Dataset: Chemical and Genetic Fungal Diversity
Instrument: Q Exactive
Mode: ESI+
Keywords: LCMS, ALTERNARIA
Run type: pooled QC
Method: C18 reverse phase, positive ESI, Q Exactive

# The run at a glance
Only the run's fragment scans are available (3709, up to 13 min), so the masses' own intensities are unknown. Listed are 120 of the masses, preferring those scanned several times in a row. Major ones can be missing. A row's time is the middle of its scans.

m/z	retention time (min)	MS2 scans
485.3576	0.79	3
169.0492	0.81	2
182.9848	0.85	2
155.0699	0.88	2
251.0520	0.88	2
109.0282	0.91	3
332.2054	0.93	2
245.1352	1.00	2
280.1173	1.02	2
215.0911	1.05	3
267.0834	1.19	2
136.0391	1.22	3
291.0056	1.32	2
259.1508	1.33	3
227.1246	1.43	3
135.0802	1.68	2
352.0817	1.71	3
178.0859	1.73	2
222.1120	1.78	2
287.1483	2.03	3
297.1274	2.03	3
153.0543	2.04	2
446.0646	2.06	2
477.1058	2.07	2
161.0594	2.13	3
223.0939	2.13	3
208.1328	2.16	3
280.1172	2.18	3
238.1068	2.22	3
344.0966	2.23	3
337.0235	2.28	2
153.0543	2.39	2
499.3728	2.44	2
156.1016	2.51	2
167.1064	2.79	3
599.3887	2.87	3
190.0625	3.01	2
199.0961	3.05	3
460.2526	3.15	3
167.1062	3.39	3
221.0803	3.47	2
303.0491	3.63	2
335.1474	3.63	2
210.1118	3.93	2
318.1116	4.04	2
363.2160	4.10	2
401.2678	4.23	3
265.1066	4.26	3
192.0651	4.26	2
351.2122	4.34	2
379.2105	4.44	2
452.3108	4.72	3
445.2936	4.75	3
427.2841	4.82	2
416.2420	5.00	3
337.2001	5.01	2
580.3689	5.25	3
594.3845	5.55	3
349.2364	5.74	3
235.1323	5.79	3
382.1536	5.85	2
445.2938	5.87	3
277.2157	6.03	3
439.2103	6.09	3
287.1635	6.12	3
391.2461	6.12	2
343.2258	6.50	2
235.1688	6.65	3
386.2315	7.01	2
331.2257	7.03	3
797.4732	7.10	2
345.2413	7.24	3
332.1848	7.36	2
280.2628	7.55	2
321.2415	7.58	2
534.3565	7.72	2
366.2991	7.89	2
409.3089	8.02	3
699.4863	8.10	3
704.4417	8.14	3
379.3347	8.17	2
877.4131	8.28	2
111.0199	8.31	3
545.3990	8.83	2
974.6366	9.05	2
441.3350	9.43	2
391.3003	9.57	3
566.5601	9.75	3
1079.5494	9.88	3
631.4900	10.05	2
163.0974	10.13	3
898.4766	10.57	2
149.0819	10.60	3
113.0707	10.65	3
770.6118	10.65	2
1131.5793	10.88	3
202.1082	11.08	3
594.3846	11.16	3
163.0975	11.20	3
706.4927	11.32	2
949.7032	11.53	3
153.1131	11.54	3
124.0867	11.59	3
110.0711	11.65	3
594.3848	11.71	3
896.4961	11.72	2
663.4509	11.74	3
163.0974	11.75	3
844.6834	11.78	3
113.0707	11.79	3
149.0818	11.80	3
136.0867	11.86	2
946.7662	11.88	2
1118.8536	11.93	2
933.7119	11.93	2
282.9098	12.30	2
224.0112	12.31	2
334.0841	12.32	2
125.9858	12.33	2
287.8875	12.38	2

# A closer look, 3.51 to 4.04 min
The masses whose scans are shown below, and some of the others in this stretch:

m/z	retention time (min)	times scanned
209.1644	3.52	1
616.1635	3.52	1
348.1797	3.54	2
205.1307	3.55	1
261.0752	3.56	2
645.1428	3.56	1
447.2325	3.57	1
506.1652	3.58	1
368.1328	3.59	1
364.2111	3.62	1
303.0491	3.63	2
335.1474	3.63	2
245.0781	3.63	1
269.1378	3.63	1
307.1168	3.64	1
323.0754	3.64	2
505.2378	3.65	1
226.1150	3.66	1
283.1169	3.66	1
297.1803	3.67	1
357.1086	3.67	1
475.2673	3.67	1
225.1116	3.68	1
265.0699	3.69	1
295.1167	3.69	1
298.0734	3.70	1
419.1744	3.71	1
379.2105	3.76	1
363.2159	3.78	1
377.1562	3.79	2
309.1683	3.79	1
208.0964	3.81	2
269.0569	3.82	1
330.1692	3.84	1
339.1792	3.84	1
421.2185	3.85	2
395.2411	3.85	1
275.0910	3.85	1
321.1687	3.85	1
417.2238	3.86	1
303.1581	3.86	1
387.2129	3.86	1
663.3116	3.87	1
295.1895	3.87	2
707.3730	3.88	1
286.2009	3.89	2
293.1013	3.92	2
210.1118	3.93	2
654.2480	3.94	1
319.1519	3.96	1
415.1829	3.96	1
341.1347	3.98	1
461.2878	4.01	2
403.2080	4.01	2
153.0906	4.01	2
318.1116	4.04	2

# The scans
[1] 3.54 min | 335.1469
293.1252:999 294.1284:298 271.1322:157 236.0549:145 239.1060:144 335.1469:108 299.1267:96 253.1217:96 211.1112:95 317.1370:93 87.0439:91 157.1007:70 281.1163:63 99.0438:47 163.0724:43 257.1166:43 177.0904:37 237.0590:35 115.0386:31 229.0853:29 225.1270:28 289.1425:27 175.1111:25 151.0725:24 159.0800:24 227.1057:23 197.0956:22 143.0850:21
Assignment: The ion is C18H23O6+. A better scan would help confirm this. Some main peaks are unassigned, so the spectrum may be mixed.

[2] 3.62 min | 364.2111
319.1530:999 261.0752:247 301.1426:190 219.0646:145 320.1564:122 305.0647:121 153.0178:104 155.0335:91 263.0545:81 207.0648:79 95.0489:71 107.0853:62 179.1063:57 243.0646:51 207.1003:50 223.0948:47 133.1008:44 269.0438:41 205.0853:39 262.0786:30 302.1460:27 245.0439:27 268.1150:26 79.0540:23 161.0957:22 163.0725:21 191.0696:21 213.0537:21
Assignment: C20H30NO5+; most likely C20H26O5 as [M+NH4]+. No structure assigned. Confidence 0.80.
Fragment ions: 319.1530 C18H23O5+; 301.1426 C18H21O4+; 219.0646 C12H11O4+; 207.1003 C12H15O3+; 207.0648 C11H11O4+; 179.1063 C11H15O2+; 155.0335 C7H7O4+; 153.0178 C7H5O4+; 133.1008 C10H13+; 107.0853 C8H11+; 95.0489 C6H7O+

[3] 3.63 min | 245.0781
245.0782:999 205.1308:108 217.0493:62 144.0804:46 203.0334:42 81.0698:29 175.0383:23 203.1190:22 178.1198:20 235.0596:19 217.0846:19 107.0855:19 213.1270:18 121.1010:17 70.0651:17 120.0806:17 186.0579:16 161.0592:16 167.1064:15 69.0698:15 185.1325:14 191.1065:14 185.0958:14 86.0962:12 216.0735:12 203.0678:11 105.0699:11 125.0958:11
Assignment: Precursor loses C2H2O to 203.0678. Fragments with one fitting formula: 125.0958 C8H13O+, 121.1010 C9H13+, 107.0855 C8H11+, 105.0699 C8H9+, 86.0962 C5H12N+, 81.0698 C6H9+, 70.0651 C4H8N+, 69.0698 C5H9+. Possible markers: 70.0651 (proline immonium).

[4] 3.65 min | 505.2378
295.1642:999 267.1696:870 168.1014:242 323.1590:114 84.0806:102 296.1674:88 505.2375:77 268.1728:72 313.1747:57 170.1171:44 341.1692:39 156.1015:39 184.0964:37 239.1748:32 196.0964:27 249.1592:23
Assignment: Formula candidates: C23H41N2O6S2+ 0.10. Fragments with one fitting formula: 84.0806 C5H10N+.

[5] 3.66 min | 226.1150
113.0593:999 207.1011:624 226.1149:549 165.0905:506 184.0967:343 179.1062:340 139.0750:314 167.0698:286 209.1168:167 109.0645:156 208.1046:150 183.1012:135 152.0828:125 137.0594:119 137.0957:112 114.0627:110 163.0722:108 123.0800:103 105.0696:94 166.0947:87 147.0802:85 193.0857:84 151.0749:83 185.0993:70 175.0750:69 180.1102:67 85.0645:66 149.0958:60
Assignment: C12H17O4+; most likely C12H16O4 as [M+H]+. No structure assigned. The selected precursor is its M+1 isotope peak. Confidence 0.90.

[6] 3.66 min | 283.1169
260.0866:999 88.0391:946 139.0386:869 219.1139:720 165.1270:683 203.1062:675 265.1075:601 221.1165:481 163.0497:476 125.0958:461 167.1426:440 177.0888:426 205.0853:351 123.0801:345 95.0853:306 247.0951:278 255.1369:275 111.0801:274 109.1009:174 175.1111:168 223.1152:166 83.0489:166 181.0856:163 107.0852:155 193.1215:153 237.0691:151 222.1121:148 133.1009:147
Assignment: C14H19O6+; most likely C14H18O6 as [M+H]+. No structure assigned. A better scan would help confirm this. Confidence 0.88.
Fragment ions: 265.1075 C14H17O5+; 247.0951 C14H15O4+; 221.1165 C13H17O3+; 205.0853 C12H13O3+; 203.1062 C13H15O2+; 193.1215 C12H17O2+; 181.0856 C10H13O3+; 175.1111 C12H15O+; 167.1426 C11H19O+; 165.1270 C11H17O+; 139.0386 C7H7O3+; 133.1009 C10H13+; 125.0958 C8H13O+; 123.0801 C8H11O+; 111.0801 C7H11O+; 109.1009 C8H13+; 107.0852 C8H11+; 95.0853 C7H11+; 83.0489 C5H7O+

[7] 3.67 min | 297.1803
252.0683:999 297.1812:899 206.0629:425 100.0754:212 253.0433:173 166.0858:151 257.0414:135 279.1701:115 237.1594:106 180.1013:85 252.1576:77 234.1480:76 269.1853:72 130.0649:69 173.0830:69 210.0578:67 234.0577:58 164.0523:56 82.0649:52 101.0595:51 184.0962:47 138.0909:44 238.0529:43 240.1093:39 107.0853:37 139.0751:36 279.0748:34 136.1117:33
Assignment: Precursor loses H2O to 279.1701, C2H4O2 to 237.1594. Fragments with one fitting formula: 101.0595 C5H9O2+, 100.0754 C5H10NO+, 82.0649 C5H8N+.

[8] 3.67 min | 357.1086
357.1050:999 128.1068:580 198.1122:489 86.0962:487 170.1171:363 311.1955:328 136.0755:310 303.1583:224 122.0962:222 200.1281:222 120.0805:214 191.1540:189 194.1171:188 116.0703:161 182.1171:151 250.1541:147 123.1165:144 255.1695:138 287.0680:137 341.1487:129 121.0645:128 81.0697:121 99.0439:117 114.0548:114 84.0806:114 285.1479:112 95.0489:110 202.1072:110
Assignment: Fragments with one fitting formula: 136.0755 C8H10NO+, 128.1068 C7H14NO+, 123.1165 C9H15+, 122.0962 C8H12N+, 121.0645 C8H9O+, 120.0805 C8H10N+, 116.0703 C5H10NO2+, 114.0548 C5H8NO2+, 99.0439 C5H7O2+, 95.0489 C6H7O+, 86.0962 C5H12N+, 84.0806 C5H10N+, 81.0697 C6H9+. Possible markers: 136.0755 (tyrosine immonium), 120.0805 (phenylalanine immonium), 86.0962 (leucine or isoleucine immonium).

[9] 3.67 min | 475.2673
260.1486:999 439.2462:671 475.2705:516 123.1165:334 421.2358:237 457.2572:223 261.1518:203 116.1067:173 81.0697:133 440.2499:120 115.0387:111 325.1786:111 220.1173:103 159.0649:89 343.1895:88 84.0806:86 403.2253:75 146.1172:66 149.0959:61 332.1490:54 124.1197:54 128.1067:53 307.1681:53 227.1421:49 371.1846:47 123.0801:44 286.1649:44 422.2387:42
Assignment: Best ion formula, uncertain: C27H39O7+. Confidence 0.89.
Fragment ions: 475.2705 C27H39O7+ (precursor); 457.2572 C27H37O6+; 439.2462 C27H35O5+; 421.2358 C27H33O4+; 403.2253 C27H31O3+; 371.1846 C22H27O5+; 343.1895 C21H27O4+; 325.1786 C21H25O3+; 227.1421 C16H19O+; 159.0649 C7H11O4+; 149.0959 C10H13O+; 123.1165 C9H15+; 123.0801 C8H11O+; 115.0387 C5H7O3+; 81.0697 C6H9+

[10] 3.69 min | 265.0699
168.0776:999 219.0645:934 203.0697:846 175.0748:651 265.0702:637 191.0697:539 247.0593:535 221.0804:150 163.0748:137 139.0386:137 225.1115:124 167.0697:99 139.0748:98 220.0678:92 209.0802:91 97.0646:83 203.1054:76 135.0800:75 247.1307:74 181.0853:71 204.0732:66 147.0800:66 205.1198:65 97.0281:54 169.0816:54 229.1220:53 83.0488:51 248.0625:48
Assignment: C13H13O6+; most likely C13H12O6 as [M+H]+. No structure assigned. Confidence 0.81.
Fragment ions: 265.0702 C13H13O6+ (precursor); 247.0593 C13H11O5+; 221.0804 C12H13O4+; 219.0645 C12H11O4+; 209.0802 C11H13O4+; 203.0697 C12H11O3+; 191.0697 C11H11O3+; 181.0853 C10H13O3+; 175.0748 C11H11O2+; 167.0697 C9H11O3+; 163.0748 C10H11O2+; 147.0800 C10H11O+; 139.0386 C7H7O3+; 135.0800 C9H11O+; 97.0646 C6H9O+; 97.0281 C5H5O2+; 83.0488 C5H7O+

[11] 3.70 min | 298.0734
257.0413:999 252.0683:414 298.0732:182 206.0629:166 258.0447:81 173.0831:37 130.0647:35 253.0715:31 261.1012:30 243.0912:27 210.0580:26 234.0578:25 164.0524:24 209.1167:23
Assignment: Best ion formula, uncertain: C13H16NO5S+. Some main peaks are unassigned, so the spectrum may be mixed.

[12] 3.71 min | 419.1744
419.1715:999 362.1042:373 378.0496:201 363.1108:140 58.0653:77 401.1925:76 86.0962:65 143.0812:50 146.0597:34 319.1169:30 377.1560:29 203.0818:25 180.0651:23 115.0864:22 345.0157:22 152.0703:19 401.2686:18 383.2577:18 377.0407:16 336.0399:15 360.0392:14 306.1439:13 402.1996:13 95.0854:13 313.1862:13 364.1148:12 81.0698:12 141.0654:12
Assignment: Fragments with one fitting formula: 152.0703 C8H10NO2+, 143.0812 C6H11N2O2+, 115.0864 C5H11N2O+, 86.0962 C5H12N+, 58.0653 C3H8N+. Possible markers: 86.0962 (leucine or isoleucine immonium).

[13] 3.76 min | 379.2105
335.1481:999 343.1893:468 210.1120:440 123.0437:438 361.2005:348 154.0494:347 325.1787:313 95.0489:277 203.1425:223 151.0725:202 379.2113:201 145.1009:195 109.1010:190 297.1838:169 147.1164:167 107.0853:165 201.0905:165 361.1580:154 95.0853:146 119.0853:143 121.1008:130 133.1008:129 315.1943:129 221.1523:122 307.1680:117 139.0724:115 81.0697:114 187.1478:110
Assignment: C21H31O6+; most likely C21H30O6 as [M+H]+. No structure assigned. Confidence 0.85.
Fragment ions: 379.2113 C21H31O6+ (precursor); 361.2005 C21H29O5+; 343.1893 C21H27O4+; 335.1481 C18H23O6+; 325.1787 C21H25O3+; 315.1943 C20H27O3+; 307.1680 C21H23O2+; 297.1838 C20H25O2+; 221.1523 C14H21O2+; 203.1425 C14H19O+; 201.0905 C13H13O2+; 187.1478 C14H19+; 147.1164 C11H15+; 145.1009 C11H13+; 133.1008 C10H13+; 123.0437 C7H7O2+; 121.1008 C9H13+; 119.0853 C9H11+; 109.1010 C8H13+; 107.0853 C8H11+; 95.0853 C7H11+; 95.0489 C6H7O+; 81.0697 C6H9+

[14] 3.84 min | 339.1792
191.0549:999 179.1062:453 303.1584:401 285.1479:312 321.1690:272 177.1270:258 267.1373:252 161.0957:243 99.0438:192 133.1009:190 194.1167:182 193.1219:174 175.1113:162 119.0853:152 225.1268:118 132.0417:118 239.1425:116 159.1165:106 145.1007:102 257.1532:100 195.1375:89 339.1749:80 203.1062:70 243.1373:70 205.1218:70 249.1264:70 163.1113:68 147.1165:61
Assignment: The ion is C18H27O6+. Confidence 0.98.
Fragment ions: 321.1690 C18H25O5+; 303.1584 C18H23O4+; 285.1479 C18H21O3+; 267.1373 C18H19O2+; 257.1532 C17H21O2+; 249.1264 C18H17O+; 243.1373 C16H19O2+; 239.1425 C17H19O+; 225.1268 C16H17O+; 205.1218 C13H17O2+; 203.1062 C13H15O2+; 195.1375 C12H19O2+; 193.1219 C12H17O2+; 191.0549 C7H11O6+; 179.1062 C11H15O2+; 177.1270 C12H17O+; 175.1113 C12H15O+; 163.1113 C11H15O+; 161.0957 C11H13O+; 159.1165 C12H15+; 147.1165 C11H15+; 145.1007 C11H13+; 133.1009 C10H13+; 119.0853 C9H11+; 99.0438 C5H7O2+

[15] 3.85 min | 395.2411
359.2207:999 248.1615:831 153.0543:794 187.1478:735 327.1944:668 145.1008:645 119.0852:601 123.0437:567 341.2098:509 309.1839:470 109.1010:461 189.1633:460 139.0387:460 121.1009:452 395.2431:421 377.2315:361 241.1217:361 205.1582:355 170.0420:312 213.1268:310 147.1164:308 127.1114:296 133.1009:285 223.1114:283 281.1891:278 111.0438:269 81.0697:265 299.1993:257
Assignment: The ion is C22H35O6+. Confidence 0.99. Likely class: Prenol lipids.
Fragment ions: 395.2431 C22H35O6+ (precursor); 377.2315 C22H33O5+; 359.2207 C22H31O4+; 341.2098 C22H29O3+; 327.1944 C21H27O3+; 309.1839 C21H25O2+; 299.1993 C20H27O2+; 281.1891 C20H25O+; 213.1268 C15H17O+; 205.1582 C14H21O+; 189.1633 C14H21+; 187.1478 C14H19+; 153.0543 C8H9O3+; 147.1164 C11H15+; 145.1008 C11H13+; 139.0387 C7H7O3+; 133.1009 C10H13+; 127.1114 C8H15O+; 123.0437 C7H7O2+; 121.1009 C9H13+; 119.0852 C9H11+; 111.0438 C6H7O2+; 109.1010 C8H13+; 81.0697 C6H9+

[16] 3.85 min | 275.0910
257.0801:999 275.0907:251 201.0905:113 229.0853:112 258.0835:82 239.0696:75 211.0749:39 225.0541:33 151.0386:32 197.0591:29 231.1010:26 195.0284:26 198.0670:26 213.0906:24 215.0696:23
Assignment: The ion is C15H15O5+. Confidence 1.00. Likely class: Benzopyrans.
Fragment ions: 275.0907 C15H15O5+ (precursor); 257.0801 C15H13O4+; 239.0696 C15H11O3+; 229.0853 C14H13O3+; 201.0905 C13H13O2+

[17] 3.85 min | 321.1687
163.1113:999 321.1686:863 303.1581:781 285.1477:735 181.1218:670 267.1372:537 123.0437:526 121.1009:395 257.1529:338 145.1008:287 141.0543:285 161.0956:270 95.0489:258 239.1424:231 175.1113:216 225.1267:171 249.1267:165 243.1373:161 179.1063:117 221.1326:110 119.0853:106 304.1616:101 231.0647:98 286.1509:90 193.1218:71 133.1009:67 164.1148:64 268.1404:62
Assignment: The ion is C18H25O5+. Confidence 1.00.
Fragment ions: 321.1686 C18H25O5+ (precursor); 303.1581 C18H23O4+; 285.1477 C18H21O3+; 267.1372 C18H19O2+; 257.1529 C17H21O2+; 249.1267 C18H17O+; 243.1373 C16H19O2+; 239.1424 C17H19O+; 225.1267 C16H17O+; 221.1326 C17H17+; 193.1218 C12H17O2+; 181.1218 C11H17O2+; 179.1063 C11H15O2+; 175.1113 C12H15O+; 163.1113 C11H15O+; 161.0956 C11H13O+; 145.1008 C11H13+; 141.0543 C7H9O3+; 133.1009 C10H13+; 123.0437 C7H7O2+; 121.1009 C9H13+; 119.0853 C9H11+; 95.0489 C6H7O+

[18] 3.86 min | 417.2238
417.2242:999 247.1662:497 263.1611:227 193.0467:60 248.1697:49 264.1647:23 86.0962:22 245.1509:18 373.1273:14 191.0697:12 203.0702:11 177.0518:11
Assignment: C22H34NaO6+; most likely C22H34O6 as [M+Na]+. No structure assigned. Confidence 0.94. Likely class: Prenol lipids.
Fragment ions: 417.2242 C22H34NaO6+ (precursor); 263.1611 C14H24NaO3+; 247.1662 C14H24NaO2+; 193.0467 C8H10NaO4+
Candidates for C22H34O6 [M+Na]+, with the chance of each: Guignardone W, COC1CC(O)C2=C(CC3C(C(C)=CCC(O)C(C)(C)O)CCC3(C)O2)C1=O 0.44; other 0.56

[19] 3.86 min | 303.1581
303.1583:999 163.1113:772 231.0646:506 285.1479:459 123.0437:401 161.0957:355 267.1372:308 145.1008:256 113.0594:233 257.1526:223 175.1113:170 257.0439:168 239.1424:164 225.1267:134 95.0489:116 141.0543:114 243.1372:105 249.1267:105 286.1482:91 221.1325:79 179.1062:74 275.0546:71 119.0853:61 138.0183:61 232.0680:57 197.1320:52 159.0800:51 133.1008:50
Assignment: The ion is C18H23O4+. Confidence 1.00.
Fragment ions: 303.1583 C18H23O4+ (precursor); 285.1479 C18H21O3+; 267.1372 C18H19O2+; 257.1526 C17H21O2+; 249.1267 C18H17O+; 243.1372 C16H19O2+; 239.1424 C17H19O+; 231.0646 C13H11O4+; 225.1267 C16H17O+; 221.1325 C17H17+; 197.1320 C15H17+; 179.1062 C11H15O2+; 175.1113 C12H15O+; 163.1113 C11H15O+; 161.0957 C11H13O+; 159.0800 C11H11O+; 145.1008 C11H13+; 141.0543 C7H9O3+; 133.1008 C10H13+; 123.0437 C7H7O2+; 119.0853 C9H11+; 113.0594 C6H9O2+; 95.0489 C6H7O+

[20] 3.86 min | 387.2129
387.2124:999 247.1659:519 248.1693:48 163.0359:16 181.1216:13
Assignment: C21H32NaO5+; most likely C21H32O5 as [M+Na]+. No structure assigned. Confidence 0.98.
Fragment ions: 387.2124 C21H32NaO5+ (precursor); 247.1659 C14H24NaO2+
Candidates for C21H32O5 [M+Na]+, with the chance of each: Talarolutin B, CC1CC(=O)C2=C(O1)OC1(C)CCC3C(C)(C)C(O)CC(O)C3(C)C1C2 0.22; Tricycloalternarene 6a, CC(CCC(O)C(C)(C)O)C1=CCC2(C)OC3=C(CC12)C(=O)CCC3O 0.11; Tricycloalternarene E, CC(CO)CCCC(C)C1=CCC2(C)OC3=C(CC12O)C(=O)C(O)CC3 0.11; Tricycloalternarene 6b, CC(CCC(O)C(C)(C)O)C1=CCC2(C)OC3=C(CC12)C(=O)C(O)CC3 0.08; other 0.48

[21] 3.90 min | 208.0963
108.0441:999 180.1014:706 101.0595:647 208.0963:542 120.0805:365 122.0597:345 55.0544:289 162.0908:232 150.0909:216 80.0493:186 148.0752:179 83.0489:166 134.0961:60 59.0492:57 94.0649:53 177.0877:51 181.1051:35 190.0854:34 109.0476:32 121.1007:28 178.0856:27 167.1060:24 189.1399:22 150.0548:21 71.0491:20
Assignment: The ion is C11H14NO3+. Confidence 0.99.
Fragment ions: 208.0963 C11H14NO3+ (precursor); 180.1014 C10H14NO2+; 162.0908 C10H12NO+; 150.0909 C9H12NO+; 148.0752 C9H10NO+; 134.0961 C9H12N+; 122.0597 C7H8NO+; 120.0805 C8H10N+; 108.0441 C6H6NO+; 101.0595 C5H9O2+; 94.0649 C6H8N+; 83.0489 C5H7O+; 80.0493 C5H6N+; 59.0492 C3H7O+; 55.0544 C4H7+
Candidates, with the chance of each: 5-[2-formyl-5-(hydroxymethyl)pyrrol-1-yl]pentanoic acid, O=Cc1ccc(CO)n1CCCCC(=O)O as [M+H-H2O]+ (in silico) 0.06; CC(C)C1C(=O)OCc2ccc(C=O)n21 as [M+H]+ 0.06; CC(CC(=O)O)Cn1c(C=O)ccc1CO as [M+H-H2O]+ (in silico) 0.03; other 0.85

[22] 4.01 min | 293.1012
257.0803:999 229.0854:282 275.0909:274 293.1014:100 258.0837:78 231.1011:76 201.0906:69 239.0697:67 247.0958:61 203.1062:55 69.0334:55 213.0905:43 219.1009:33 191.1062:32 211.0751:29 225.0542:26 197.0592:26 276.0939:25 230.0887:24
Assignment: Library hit: Altenuene; C15H16O6; [M+H]+; COc1cc(O)c2c(c1)C1=CC(O)C(O)CC1(C)OC2=O.
Fragment ions: 293.1014 C15H17O6+ (precursor); 275.0909 C15H15O5+; 257.0803 C15H13O4+; 247.0958 C14H15O4+; 239.0697 C15H11O3+; 231.1011 C14H15O3+; 229.0854 C14H13O3+; 225.0542 C14H9O3+; 219.1009 C13H15O3+; 213.0905 C14H13O2+; 211.0751 C14H11O2+; 203.1062 C13H15O2+; 201.0906 C13H13O2+; 197.0592 C13H9O2+; 191.1062 C12H15O2+

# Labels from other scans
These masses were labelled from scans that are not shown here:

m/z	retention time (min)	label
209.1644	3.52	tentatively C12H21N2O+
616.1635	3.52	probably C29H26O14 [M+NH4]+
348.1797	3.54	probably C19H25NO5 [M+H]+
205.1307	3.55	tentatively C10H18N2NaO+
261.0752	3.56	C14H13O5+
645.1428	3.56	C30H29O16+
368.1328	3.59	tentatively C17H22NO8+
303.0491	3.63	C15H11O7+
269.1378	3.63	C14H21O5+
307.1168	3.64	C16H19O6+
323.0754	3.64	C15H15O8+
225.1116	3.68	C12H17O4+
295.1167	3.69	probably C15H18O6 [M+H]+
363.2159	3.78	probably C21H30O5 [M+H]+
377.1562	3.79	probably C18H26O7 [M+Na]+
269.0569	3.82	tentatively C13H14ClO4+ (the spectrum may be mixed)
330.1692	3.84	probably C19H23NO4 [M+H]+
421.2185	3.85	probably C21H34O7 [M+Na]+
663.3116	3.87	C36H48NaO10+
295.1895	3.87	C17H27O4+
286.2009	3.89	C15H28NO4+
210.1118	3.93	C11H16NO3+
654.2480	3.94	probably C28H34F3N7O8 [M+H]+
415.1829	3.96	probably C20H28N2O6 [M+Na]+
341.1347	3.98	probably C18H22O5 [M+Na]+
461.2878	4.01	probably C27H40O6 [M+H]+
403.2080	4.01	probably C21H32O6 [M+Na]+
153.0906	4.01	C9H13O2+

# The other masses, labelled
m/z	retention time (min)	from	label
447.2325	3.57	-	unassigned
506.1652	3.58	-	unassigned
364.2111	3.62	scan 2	probably C20H26O5 [M+NH4]+
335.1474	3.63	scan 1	probably C18H23O6+ (the spectrum may be mixed)
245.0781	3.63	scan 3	unassigned
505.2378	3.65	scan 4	unassigned
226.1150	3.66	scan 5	perhaps an isotope peak of C12H17O4+
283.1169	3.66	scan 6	probably C14H18O6 [M+H]+
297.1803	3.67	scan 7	unassigned
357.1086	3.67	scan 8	unassigned
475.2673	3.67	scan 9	tentatively C27H39O7+
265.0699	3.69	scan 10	probably C13H12O6 [M+H]+
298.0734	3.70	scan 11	tentatively C13H16NO5S+ (the spectrum may be mixed)
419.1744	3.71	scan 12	unassigned
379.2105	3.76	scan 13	probably C21H30O6 [M+H]+
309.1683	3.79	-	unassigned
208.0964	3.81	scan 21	C11H14NO3+
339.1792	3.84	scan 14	C18H27O6+
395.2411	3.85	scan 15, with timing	probably [M+H]+ of the molecule that gives 417.2238 (C22H34O6)
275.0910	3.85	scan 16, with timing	probably [M+H-H2O]+ of the molecule that gives 293.1013 (putatively Altenuene)
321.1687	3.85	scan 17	C18H25O5+
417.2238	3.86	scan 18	probably C22H34O6 [M+Na]+
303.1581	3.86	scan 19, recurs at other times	C18H23O4+ (perhaps background, or a peak's tail)
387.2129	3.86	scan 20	probably C21H32O5 [M+Na]+
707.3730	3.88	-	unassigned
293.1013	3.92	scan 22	putatively Altenuene, C15H16O6 [M+H]+
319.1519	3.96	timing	probably [M+H]+ of the molecule that gives 341.1347 (C18H22O5)
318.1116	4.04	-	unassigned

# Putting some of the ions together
- At 3.86 min, 2 masses probably come from one molecule, C22H34O6: 417.2238 [M+Na]+ and 395.2411 [M+H]+.
- At 3.92 min, 2 masses probably come from one molecule, putatively Altenuene (C15H16O6): 293.1013 [M+H]+ and 275.0910 [M+H-H2O]+.
- At 3.98 min, 2 masses probably come from one molecule, C18H22O5: 341.1347 [M+Na]+ and 319.1519 [M+H]+.